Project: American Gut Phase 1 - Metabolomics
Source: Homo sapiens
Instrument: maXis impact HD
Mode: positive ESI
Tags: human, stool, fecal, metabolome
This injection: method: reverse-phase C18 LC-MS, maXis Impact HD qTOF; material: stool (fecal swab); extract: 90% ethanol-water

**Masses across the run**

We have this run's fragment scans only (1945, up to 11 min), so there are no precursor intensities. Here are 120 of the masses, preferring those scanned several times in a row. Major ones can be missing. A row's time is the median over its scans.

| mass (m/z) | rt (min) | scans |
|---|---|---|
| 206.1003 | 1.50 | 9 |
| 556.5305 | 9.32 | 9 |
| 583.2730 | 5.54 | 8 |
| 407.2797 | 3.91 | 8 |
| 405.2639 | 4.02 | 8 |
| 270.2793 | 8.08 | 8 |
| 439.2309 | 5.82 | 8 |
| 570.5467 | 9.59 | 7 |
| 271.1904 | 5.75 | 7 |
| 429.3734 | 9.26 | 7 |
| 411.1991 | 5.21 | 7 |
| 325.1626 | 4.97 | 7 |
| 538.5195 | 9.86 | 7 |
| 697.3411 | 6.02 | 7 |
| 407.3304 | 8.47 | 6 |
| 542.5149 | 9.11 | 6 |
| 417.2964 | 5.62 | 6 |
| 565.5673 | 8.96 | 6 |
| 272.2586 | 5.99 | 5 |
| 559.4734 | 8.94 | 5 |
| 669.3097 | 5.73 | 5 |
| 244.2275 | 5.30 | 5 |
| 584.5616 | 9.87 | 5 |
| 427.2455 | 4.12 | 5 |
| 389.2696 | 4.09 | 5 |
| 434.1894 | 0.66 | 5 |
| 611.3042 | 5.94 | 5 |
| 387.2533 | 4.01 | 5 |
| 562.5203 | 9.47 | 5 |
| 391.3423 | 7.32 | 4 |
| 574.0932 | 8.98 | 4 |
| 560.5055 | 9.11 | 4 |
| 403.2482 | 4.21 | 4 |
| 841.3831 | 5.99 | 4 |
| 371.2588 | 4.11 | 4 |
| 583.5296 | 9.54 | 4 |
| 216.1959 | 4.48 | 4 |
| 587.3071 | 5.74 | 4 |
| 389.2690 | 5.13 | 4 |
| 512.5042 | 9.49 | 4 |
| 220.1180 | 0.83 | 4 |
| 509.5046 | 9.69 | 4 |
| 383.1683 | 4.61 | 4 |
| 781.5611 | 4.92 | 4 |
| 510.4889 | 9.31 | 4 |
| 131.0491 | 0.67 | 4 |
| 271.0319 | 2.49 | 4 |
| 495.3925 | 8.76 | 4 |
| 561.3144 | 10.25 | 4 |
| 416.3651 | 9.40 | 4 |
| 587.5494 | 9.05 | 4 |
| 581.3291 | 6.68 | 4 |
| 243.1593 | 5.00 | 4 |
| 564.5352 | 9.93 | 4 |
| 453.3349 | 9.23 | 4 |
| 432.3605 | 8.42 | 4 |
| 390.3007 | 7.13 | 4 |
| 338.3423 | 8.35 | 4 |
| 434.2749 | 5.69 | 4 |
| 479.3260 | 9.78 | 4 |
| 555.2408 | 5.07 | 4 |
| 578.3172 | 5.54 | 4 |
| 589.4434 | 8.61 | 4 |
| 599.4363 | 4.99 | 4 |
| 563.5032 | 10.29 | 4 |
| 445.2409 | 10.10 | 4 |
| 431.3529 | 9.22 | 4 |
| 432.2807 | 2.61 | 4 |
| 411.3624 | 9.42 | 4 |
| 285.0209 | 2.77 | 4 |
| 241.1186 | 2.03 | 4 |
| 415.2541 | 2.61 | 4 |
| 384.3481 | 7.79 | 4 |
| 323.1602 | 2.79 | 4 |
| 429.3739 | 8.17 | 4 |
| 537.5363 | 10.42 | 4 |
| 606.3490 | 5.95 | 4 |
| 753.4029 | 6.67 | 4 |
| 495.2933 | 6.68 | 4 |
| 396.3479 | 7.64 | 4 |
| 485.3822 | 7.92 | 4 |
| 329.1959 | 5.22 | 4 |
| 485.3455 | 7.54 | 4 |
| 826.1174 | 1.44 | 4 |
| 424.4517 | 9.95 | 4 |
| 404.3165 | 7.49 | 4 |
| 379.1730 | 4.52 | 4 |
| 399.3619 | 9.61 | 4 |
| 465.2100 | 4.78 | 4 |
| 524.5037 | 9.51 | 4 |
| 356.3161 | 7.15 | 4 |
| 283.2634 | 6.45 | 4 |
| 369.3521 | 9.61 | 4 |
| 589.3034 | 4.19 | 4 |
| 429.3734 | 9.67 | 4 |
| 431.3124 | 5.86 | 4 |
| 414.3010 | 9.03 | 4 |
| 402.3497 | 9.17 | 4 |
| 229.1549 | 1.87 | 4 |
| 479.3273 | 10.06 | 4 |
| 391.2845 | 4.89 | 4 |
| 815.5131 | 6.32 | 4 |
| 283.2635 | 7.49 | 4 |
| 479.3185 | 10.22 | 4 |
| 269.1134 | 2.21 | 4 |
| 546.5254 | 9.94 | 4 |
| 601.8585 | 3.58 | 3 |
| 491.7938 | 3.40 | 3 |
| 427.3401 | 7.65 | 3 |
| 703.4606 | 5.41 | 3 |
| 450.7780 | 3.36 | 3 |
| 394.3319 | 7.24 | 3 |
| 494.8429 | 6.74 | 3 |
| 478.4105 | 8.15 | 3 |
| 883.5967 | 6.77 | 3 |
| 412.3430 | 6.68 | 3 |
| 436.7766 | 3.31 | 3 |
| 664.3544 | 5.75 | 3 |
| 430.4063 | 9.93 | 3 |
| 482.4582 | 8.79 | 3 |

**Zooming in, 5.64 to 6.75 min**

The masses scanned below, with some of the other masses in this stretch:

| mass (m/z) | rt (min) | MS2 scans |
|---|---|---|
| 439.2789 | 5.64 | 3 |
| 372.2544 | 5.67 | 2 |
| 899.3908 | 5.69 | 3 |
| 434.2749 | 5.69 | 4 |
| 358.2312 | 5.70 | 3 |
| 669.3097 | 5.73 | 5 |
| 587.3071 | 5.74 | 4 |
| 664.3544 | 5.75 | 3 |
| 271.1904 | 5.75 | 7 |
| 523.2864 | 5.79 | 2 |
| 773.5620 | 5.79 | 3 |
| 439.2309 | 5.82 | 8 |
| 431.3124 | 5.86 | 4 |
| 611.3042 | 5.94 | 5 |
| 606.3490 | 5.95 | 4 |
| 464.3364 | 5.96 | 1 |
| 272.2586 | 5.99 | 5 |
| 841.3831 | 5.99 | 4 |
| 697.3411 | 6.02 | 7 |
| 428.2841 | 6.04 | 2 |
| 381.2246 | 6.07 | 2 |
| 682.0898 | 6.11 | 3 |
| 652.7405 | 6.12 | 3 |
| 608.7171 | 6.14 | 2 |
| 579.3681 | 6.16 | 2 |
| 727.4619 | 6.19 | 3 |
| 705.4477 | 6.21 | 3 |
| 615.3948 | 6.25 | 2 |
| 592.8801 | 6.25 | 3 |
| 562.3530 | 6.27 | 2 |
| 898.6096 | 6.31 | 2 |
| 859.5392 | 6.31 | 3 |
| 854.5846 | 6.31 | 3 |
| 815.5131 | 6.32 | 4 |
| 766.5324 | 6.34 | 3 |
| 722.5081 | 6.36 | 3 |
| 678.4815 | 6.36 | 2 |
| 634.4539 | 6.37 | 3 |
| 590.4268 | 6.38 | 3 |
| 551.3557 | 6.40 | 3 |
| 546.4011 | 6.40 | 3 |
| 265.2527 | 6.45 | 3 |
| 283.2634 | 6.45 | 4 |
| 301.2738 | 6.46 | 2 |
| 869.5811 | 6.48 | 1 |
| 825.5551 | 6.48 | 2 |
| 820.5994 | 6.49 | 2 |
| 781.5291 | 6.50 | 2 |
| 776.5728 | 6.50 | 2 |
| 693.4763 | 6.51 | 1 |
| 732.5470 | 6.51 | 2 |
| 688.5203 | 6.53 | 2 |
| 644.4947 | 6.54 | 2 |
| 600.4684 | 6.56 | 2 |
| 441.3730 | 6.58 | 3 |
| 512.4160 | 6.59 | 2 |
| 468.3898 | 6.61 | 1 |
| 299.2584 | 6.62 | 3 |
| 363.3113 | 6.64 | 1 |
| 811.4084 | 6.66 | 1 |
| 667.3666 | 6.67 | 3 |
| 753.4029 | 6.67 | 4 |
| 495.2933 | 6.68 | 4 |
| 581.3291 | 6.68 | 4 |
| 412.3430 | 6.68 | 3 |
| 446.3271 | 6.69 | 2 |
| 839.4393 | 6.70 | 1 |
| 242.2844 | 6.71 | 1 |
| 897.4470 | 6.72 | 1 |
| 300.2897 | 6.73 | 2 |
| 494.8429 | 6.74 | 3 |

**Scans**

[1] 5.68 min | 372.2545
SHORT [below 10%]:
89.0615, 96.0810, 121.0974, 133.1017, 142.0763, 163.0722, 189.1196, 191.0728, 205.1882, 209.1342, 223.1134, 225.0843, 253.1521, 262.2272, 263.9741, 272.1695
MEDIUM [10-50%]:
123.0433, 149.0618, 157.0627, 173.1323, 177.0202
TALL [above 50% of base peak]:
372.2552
Fragments with one fitting formula: 173.1323 C13H17+, 121.0974 C4H13N2O2+, 96.0810 C6H10N+. No formula scored well. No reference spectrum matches.

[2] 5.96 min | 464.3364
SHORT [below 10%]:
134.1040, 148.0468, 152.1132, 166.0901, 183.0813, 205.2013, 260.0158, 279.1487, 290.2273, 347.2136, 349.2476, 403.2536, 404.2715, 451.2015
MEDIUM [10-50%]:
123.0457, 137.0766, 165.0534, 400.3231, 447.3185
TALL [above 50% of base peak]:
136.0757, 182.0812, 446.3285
Ion C27H46NO5+, likely [M+H]+ of C27H45NO5; structure open.
Structure candidates for C27H45NO5 [M+H]+, most likely first:
CCCCCCCCCCCCCCCC(O)CC(=O)NC(Cc1ccc(O)cc1)C(=O)O (in silico): 0.11
CCCCCCCC(O)CCCCCCCCCC(=O)NC(Cc1ccc(O)cc1)C(=O)O (in silico): 0.04
other: 0.85
Peak assignments:
136.0757 = C8H10NO+
165.0534 = C9H9O3+
182.0812 = C9H12NO3+

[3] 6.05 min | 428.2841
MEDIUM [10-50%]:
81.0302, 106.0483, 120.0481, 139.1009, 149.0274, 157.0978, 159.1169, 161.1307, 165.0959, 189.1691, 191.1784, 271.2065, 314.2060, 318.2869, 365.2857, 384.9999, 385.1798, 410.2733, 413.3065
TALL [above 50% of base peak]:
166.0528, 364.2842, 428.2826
The ion is C23H42NO4S+. A better scan would help confirm this.

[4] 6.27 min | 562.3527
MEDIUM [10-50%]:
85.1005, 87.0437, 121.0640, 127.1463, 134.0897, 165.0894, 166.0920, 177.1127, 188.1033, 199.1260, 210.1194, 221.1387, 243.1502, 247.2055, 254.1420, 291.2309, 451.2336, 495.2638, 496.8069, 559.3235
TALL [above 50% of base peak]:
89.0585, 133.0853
Fragments with one fitting formula: 133.0853 C6H13O3+, 87.0437 C4H7O2+, 85.1005 C6H13+. Often a marker: 133.0853 (polyethylene glycol unit); isomers are possible. No formula scored well. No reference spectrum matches.

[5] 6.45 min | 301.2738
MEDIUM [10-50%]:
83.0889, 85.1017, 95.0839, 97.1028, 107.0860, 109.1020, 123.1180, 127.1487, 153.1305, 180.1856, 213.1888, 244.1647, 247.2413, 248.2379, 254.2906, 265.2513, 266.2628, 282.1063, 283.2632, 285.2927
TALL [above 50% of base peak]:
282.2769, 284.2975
The ion is C18H37O3+. Some main peaks are unassigned, so the spectrum may be mixed.

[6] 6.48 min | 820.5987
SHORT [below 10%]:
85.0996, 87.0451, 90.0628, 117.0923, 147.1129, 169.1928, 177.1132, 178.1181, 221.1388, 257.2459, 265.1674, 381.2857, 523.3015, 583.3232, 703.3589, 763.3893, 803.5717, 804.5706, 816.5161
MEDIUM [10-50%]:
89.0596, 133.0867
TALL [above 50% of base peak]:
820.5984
Ion C40H86NO15+, likely [M+NH4]+ of C40H82O15; structure open. A better scan would help confirm this.
Structure candidates for C40H82O15 [M+NH4]+, most likely first:
CCCCCCCCCCCCOCCOCCOCCOCCOCCOCCOCCOCCOCCOCCOCCOCCOCCOCCO: 0.24
CCCCCCOCCOCCOCCOCCOCCOCCOCCOCCOCCOCCOCCOCCOCCOCCOCCCCCC: 0.10
other: 0.66
Peak assignments:
89.0596 = C4H9O2+
133.0867 = C6H13O3+
221.1388 = C10H21O5+
803.5717 = C40H83O15+ (loss of NH3)
820.5984 = precursor

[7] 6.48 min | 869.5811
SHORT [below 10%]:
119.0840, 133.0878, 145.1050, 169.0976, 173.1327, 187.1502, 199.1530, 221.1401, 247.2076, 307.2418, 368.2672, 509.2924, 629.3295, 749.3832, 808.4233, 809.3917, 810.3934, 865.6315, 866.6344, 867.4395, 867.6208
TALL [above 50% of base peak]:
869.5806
Tentative composition C42H86NaO16+. This ion alone may not settle the call.

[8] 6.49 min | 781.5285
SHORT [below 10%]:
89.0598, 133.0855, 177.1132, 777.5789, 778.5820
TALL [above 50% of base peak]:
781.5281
Tentative composition C38H78NaO14+. This ion alone may not settle the call.

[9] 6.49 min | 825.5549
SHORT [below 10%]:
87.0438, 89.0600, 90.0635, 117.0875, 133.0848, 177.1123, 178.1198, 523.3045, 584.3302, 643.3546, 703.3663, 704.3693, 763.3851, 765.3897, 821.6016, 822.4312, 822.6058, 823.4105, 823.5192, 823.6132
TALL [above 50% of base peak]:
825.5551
Appears at about the same time as scan 6, and the two masses fit one molecule, C40H82O15, as [M+NH4]+ there and [M+Na]+ here. The ion is then C40H82NaO15+.

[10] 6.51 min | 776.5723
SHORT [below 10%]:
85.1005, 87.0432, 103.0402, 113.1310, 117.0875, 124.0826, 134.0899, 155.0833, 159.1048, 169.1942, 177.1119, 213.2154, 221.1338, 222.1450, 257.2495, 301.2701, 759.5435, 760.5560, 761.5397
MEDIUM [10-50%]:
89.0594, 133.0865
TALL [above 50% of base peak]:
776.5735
Tentatively CCCCCCCCCCCCOCCOCCOCCOCCOCCOCCOCCOCCOCCOCCOCCOCCOCCO or a related isomer (C38H78O14, [M+NH4]+). A better scan would help confirm this.
Peak assignments:
85.1005 = C6H13+
87.0432 = C4H7O2+
89.0594 = C4H9O2+
133.0865 = C6H13O3+
169.1942 = C12H25+
177.1119 = C8H17O4+
759.5435 = C38H79O14+ (loss of NH3)
776.5735 = precursor

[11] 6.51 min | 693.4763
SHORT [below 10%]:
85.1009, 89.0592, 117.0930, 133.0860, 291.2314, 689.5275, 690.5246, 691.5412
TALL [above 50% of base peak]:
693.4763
Tentative composition C36H69O12+. A better scan would help confirm this.

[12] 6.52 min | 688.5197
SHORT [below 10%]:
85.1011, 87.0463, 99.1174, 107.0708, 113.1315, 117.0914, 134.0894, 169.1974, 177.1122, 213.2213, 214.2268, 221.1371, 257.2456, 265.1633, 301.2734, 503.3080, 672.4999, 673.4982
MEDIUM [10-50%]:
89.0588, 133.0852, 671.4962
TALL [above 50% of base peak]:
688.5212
Ion C34H74NO12+, likely [M+NH4]+ of C34H70O12; structure open.
Structure candidates for C34H70O12 [M+NH4]+, most likely first:
CCCCCCCCCCCCOCCOCCOCCOCCOCCOCCOCCOCCOCCOCCOCCO: 0.48
other: 0.52
Peak assignments:
85.1011 = C6H13+
89.0588 = C4H9O2+
99.1174 = C7H15+
107.0708 = C4H11O3+
113.1315 = C8H17+
117.0914 = C6H13O2+
133.0852 = C6H13O3+
177.1122 = C8H17O4+
213.2213 = C14H29O+
221.1371 = C10H21O5+
265.1633 = C12H25O6+
301.2734 = C18H37O3+
688.5212 = precursor

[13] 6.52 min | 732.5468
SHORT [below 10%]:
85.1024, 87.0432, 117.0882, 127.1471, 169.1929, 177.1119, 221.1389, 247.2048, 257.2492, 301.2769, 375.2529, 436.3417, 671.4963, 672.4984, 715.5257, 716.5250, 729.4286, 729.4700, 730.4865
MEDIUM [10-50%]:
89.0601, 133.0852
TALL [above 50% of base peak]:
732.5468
Tentatively CCCCCCCCCCCCOCCOCCOCCOCCOCCOCCOCCOCCOCCOCCOCCOCCO or a related isomer (C36H74O13, [M+NH4]+). A better scan would help confirm this.
Structure candidates for C36H74O13 [M+NH4]+, most likely first:
CCCCCCCCCCCCOCCOCCOCCOCCOCCOCCOCCOCCOCCOCCOCCOCCO: 0.31
CCCCCCCOCCOCCOCCOCCOCCOCCOCCOCCOCCOCCOCCOCCOCCCCC: 0.03
CCCCCCOCCOCCOCCOCCOCCOCCOCCOCCOCCOCCOCCOCCOCCCCCC: 0.03
other: 0.63
Peak assignments:
87.0432 = C4H7O2+
89.0601 = C4H9O2+
127.1471 = C9H19+
133.0852 = C6H13O3+
177.1119 = C8H17O4+
221.1389 = C10H21O5+
247.2048 = C17H27O+
375.2529 = C23H35O4+
732.5468 = precursor

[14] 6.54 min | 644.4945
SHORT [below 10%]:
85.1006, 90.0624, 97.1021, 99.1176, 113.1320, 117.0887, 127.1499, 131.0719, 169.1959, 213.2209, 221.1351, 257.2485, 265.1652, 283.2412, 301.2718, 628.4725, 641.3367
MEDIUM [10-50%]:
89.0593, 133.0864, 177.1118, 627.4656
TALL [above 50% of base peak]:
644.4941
Tentatively CCCCCCCCCCCCOCCOCCOCCOCCOCCOCCOCCOCCOCCOCCO or a related isomer (C32H66O11, [M+NH4]+). Class: Organooxygen compounds.
Peak assignments:
85.1006 = C6H13+
89.0593 = C4H9O2+
99.1176 = C7H15+
113.1320 = C8H17+
133.0864 = C6H13O3+
177.1118 = C8H17O4+
213.2209 = C14H29O+
283.2412 = C21H31+
627.4656 = C32H67O11+ (loss of NH3)
644.4941 = precursor

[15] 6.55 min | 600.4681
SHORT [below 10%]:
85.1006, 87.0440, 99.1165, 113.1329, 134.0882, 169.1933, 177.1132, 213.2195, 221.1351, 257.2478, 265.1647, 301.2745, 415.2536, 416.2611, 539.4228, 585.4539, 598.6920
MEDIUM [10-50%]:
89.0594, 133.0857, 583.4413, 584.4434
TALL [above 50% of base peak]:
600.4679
Tentatively Polidocanol, CCCCCCCCCCCCOCCOCCOCCOCCOCCOCCOCCOCCOCCO or a related isomer (C30H62O10, [M+NH4]+).
Peak assignments:
85.1006 = C6H13+
87.0440 = C4H7O2+
89.0594 = C4H9O2+
113.1329 = C8H17+
133.0857 = C6H13O3+
257.2478 = C16H33O2+
415.2536 = C18H39O10+ (loss of C12H27N)
583.4413 = C30H63O10+ (loss of NH3)
600.4679 = precursor

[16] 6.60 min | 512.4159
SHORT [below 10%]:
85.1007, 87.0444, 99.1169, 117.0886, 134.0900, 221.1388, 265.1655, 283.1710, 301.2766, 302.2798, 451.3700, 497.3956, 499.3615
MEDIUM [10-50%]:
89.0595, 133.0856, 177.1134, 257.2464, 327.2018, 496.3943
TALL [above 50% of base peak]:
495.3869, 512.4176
Tentatively Dodecylheptaglycol, CCCCCCCCCCCCOCCOCCOCCOCCOCCOCCOCCO or a related isomer (C26H54O8, [M+NH4]+). Class: Organooxygen compounds.
Peak assignments:
85.1007 = C6H13+
89.0595 = C4H9O2+
133.0856 = C6H13O3+
221.1388 = C10H21O5+
257.2464 = C16H33O2+
327.2018 = C14H31O8+ (loss of C12H27N)
495.3869 = C26H55O8+ (loss of NH3)
512.4176 = precursor

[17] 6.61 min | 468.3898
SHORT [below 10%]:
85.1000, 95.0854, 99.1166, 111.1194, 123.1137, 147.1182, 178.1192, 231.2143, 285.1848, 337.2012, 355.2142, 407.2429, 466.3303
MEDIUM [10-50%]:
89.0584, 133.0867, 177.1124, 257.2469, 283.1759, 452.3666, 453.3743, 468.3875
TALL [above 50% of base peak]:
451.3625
Ion C24H54NO7+, likely [M+NH4]+ of C24H50O7; structure open. A better scan would help confirm this.
Structure candidates for C24H50O7 [M+NH4]+, most likely first:
Hexaethylene glycol monododecyl ether, CCCCCCCCCCCCOCCOCCOCCOCCOCCOCCO: 0.24
other: 0.76
Peak assignments:
95.0854 = C7H11+
257.2469 = C16H33O2+
451.3625 = C24H51O7+ (loss of NH3)
468.3875 = precursor

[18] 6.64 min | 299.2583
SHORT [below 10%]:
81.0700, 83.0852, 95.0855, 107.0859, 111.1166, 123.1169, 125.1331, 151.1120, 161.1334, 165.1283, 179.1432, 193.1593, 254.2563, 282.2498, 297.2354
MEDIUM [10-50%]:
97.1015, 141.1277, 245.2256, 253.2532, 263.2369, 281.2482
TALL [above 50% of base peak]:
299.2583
Ion C18H35O3+, likely [M+H]+ of C18H34O3; structure open.
Structure candidates for C18H34O3 [M+H]+, most likely first:
10-Oxooctadecanoic acid, CCCCCCCCC(=O)CCCCCCCCC(=O)O: 0.26
FA 18:1+1O, CCCCCCCCC1OC1CCCCCCCC(=O)O: 0.05
other: 0.69
Peak assignments:
81.0700 = C6H9+
83.0852 = C6H11+
95.0855 = C7H11+
97.1015 = C7H13+
107.0859 = C8H11+
111.1166 = C8H15+ (loss of C10H20O3)
123.1169 = C9H15+ (loss of C9H20O3)
125.1331 = C9H17+ (loss of C9H18O3)
141.1277 = C9H17O+ (loss of C9H18O2)
151.1120 = C10H15O+
245.2256 = C18H29+ (loss of 3 H2O)
263.2369 = C18H31O+ (loss of 2 H2O)
299.2583 = precursor

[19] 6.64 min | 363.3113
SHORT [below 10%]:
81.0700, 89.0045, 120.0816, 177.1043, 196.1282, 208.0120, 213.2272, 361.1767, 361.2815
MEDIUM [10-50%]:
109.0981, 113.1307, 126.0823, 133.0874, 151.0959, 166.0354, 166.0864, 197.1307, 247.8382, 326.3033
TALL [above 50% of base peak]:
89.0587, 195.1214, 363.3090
Tentative composition C20H43O5+.
Structure candidates for C20H42O5 [M+H]+, most likely first:
3,6,9,12-Tetraoxatetracosan-1-ol, CCCCCCCCCCCCOCCOCCOCCOCCO: 0.23
2-[2-[2-[2-(3-methylundecoxy)ethoxy]ethoxy]ethoxy]ethanol, CCCCCCCCC(C)CCOCCOCCOCCOCCO: 0.03
other: 0.74
Peak assignments:
81.0700 = C6H9+
151.0959 = C6H15O4+
195.1214 = C8H19O5+ (loss of C12H24)
363.3090 = precursor

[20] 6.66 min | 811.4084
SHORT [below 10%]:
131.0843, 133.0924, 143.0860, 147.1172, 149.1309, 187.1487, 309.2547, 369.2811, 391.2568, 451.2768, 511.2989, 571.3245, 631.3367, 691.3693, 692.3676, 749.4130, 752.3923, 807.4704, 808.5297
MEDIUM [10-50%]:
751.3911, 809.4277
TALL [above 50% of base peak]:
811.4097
Tentative composition C39H64NaO16+. A better scan would help confirm this.

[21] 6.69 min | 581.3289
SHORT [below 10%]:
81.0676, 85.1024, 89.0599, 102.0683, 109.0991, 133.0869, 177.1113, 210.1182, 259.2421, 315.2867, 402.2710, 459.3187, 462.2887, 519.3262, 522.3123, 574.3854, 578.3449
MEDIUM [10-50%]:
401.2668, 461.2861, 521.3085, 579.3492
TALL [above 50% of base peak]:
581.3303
Tentative composition C29H50NaO10+.
Peak assignments:
89.0599 = C4H9O2+
177.1113 = C8H17O4+
259.2421 = C19H31+
401.2668 = C23H38NaO4+ (loss of C6H12O6)
461.2861 = C25H42NaO6+ (loss of C4H8O4)
521.3085 = C27H46NaO8+ (loss of C2H4O2)
581.3303 = precursor

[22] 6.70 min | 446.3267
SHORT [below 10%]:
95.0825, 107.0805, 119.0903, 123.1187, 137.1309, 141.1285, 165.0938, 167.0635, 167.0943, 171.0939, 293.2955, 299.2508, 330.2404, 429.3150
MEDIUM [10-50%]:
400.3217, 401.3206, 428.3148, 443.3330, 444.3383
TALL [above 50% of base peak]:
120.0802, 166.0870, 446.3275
Tentative composition C27H44NO4+. A better scan would help confirm this.

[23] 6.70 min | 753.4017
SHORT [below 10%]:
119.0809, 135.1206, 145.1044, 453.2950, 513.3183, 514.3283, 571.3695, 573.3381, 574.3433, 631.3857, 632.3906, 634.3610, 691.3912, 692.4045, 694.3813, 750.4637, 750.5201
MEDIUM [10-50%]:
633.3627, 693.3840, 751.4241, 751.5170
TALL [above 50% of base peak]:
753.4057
Losses from the precursor: C6H12O6 to 573.3381. Fragments with one fitting formula: 119.0809 C4H11N2O2+. No formula scored well. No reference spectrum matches.

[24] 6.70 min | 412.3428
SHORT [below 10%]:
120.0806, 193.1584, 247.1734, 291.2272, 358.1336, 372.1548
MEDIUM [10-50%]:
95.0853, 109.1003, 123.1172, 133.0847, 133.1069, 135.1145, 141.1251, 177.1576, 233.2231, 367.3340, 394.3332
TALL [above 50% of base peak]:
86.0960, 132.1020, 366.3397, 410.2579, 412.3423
The ion is C24H46NO4+. A better scan would help confirm this.

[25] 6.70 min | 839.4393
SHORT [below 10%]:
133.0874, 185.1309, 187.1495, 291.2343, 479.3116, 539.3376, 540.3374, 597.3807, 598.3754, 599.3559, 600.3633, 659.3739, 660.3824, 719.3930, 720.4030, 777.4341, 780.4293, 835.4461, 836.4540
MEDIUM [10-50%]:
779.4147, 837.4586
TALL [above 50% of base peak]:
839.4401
Tentative composition C41H68NaO16+. A better scan would help confirm this.

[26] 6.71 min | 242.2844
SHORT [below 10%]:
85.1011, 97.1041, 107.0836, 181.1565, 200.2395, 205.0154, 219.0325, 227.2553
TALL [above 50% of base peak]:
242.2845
The ion is C16H36N+.

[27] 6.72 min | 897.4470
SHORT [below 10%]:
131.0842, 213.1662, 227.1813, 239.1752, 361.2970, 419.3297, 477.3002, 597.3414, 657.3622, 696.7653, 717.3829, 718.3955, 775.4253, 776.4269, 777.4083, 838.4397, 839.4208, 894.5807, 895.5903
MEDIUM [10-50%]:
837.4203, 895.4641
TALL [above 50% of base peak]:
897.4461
Tentative composition C43H70NaO18+. A better scan would help confirm this.

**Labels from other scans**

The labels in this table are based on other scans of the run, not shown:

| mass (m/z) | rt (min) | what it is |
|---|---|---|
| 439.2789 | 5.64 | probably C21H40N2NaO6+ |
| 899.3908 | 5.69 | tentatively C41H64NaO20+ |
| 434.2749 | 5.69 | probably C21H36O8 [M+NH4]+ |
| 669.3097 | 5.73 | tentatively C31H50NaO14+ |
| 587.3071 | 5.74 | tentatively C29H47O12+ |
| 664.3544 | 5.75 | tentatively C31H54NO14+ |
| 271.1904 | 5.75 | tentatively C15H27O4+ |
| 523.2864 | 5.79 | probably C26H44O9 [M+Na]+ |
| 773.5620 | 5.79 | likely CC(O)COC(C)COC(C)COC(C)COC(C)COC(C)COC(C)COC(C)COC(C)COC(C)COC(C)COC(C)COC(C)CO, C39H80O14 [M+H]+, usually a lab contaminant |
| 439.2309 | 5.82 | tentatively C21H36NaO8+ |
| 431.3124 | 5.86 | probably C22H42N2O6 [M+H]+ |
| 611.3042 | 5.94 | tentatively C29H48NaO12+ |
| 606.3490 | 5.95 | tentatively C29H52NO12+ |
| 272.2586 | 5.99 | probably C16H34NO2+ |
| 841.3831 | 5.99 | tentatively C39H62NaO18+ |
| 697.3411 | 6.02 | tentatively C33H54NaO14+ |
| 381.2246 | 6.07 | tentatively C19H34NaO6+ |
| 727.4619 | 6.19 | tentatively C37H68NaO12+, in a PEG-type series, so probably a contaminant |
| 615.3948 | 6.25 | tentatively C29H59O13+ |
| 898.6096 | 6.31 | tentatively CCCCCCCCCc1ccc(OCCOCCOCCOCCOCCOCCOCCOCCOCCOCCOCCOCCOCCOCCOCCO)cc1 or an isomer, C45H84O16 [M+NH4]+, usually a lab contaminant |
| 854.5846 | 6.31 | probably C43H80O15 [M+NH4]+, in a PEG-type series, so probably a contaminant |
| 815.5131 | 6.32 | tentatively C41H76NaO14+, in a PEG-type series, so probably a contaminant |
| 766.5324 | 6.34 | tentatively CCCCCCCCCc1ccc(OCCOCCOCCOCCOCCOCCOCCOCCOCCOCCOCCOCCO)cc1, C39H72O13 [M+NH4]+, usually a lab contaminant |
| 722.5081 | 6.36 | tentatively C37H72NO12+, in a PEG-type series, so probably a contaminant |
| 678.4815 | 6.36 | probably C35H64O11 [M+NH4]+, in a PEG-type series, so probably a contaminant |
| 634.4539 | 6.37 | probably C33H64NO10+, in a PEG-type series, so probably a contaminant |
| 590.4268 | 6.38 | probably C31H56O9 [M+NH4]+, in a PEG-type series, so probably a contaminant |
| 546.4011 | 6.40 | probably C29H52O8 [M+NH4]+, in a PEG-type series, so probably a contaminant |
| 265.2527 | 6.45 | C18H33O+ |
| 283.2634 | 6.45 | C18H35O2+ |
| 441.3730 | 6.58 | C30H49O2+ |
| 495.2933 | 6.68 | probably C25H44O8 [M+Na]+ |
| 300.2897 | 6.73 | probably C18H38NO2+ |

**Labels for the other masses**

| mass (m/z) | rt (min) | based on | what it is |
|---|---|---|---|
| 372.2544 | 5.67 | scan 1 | no label |
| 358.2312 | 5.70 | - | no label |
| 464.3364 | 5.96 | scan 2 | probably C27H45NO5 [M+H]+ |
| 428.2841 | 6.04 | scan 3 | probably C23H42NO4S+ |
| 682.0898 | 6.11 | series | likely an ethoxylated polymer, one of a series 44.026 Da apart in neutral mass |
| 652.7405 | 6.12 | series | likely an ethoxylated polymer, one of a series 44.026 Da apart in neutral mass |
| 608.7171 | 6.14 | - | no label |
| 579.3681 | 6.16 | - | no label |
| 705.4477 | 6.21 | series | likely an ethoxylated polymer, one of a series 44.026 Da apart in neutral mass |
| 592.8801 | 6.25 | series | likely an ethoxylated polymer, one of a series 44.026 Da apart in neutral mass |
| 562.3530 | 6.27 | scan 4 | no label |
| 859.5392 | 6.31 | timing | probably [M+Na]+ of the molecule that gives 854.5846 (C43H80O15), in a PEG-type series, so probably a contaminant |
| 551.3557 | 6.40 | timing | probably [M+Na]+ of the molecule that gives 546.4011 (C29H52O8), in a PEG-type series, so probably a contaminant |
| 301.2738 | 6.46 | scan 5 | probably C18H37O3+ (the spectrum may be mixed) |
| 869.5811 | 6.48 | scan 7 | tentatively C42H86NaO16+ |
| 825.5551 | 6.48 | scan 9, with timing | probably [M+Na]+ of the molecule that gives 820.5994 (C40H82O15), in a PEG-type series, so probably a contaminant |
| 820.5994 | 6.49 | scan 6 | probably C40H82O15 [M+NH4]+, in a PEG-type series, so probably a contaminant |
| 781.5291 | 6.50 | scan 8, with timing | probably [M+Na]+ of the molecule that gives 776.5728 (C38H78O14), usually a lab contaminant |
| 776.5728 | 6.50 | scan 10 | tentatively CCCCCCCCCCCCOCCOCCOCCOCCOCCOCCOCCOCCOCCOCCOCCOCCOCCO or an isomer, C38H78O14 [M+NH4]+, usually a lab contaminant |
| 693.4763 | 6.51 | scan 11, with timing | tentatively C36H69O12+, though it may just be [M+Na]+ of the molecule that gives 688.5203 (C34H70O12) |
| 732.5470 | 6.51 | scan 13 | tentatively CCCCCCCCCCCCOCCOCCOCCOCCOCCOCCOCCOCCOCCOCCOCCOCCO or an isomer, C36H74O13 [M+NH4]+, usually a lab contaminant |
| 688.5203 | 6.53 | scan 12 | probably C34H70O12 [M+NH4]+, in a PEG-type series, so probably a contaminant |
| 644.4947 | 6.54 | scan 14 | tentatively CCCCCCCCCCCCOCCOCCOCCOCCOCCOCCOCCOCCOCCOCCO or an isomer, C32H66O11 [M+NH4]+, usually a lab contaminant |
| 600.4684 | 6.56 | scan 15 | tentatively Polidocanol or an isomer, C30H62O10 [M+NH4]+, usually a lab contaminant |
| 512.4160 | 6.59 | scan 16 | tentatively Dodecylheptaglycol or an isomer, C26H54O8 [M+NH4]+, usually a lab contaminant |
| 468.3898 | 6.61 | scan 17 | probably C24H50O7 [M+NH4]+, in a PEG-type series, so probably a contaminant |
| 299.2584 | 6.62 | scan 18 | probably C18H34O3 [M+H]+ |
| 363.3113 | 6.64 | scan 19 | tentatively C20H43O5+ |
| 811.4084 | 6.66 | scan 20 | tentatively C39H64NaO16+ |
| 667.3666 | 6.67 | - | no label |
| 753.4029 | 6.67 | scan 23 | no label |
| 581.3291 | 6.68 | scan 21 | tentatively C29H50NaO10+ |
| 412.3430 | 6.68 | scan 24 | probably C24H46NO4+ |
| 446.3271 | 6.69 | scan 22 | tentatively C27H44NO4+ |
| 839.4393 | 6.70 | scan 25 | tentatively C41H68NaO16+ |
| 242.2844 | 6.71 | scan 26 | probably C16H36N+ |
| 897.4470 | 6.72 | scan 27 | tentatively C43H70NaO18+ |
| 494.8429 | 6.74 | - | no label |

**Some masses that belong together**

- At 6.31 min, 2 masses probably come from one molecule, C43H80O15, in a PEG-type series, so probably a contaminant: 854.5846 [M+NH4]+ and 859.5392 [M+Na]+.
- At 6.40 min, 2 masses probably come from one molecule, C29H52O8, in a PEG-type series, so probably a contaminant: 546.4011 [M+NH4]+ and 551.3557 [M+Na]+.
- At 6.49 min, 2 masses probably come from one molecule, C40H82O15, in a PEG-type series, so probably a contaminant: 820.5994 [M+NH4]+ and 825.5551 [M+Na]+.
- At 6.50 min, 2 masses probably come from one molecule, tentatively CCCCCCCCCCCCOCCOCCOCCOCCOCCOCCOCCOCCOCCOCCOCCOCCOCCO or an isomer (C38H78O14), usually a lab contaminant: 776.5728 [M+NH4]+ and 781.5291 [M+Na]+.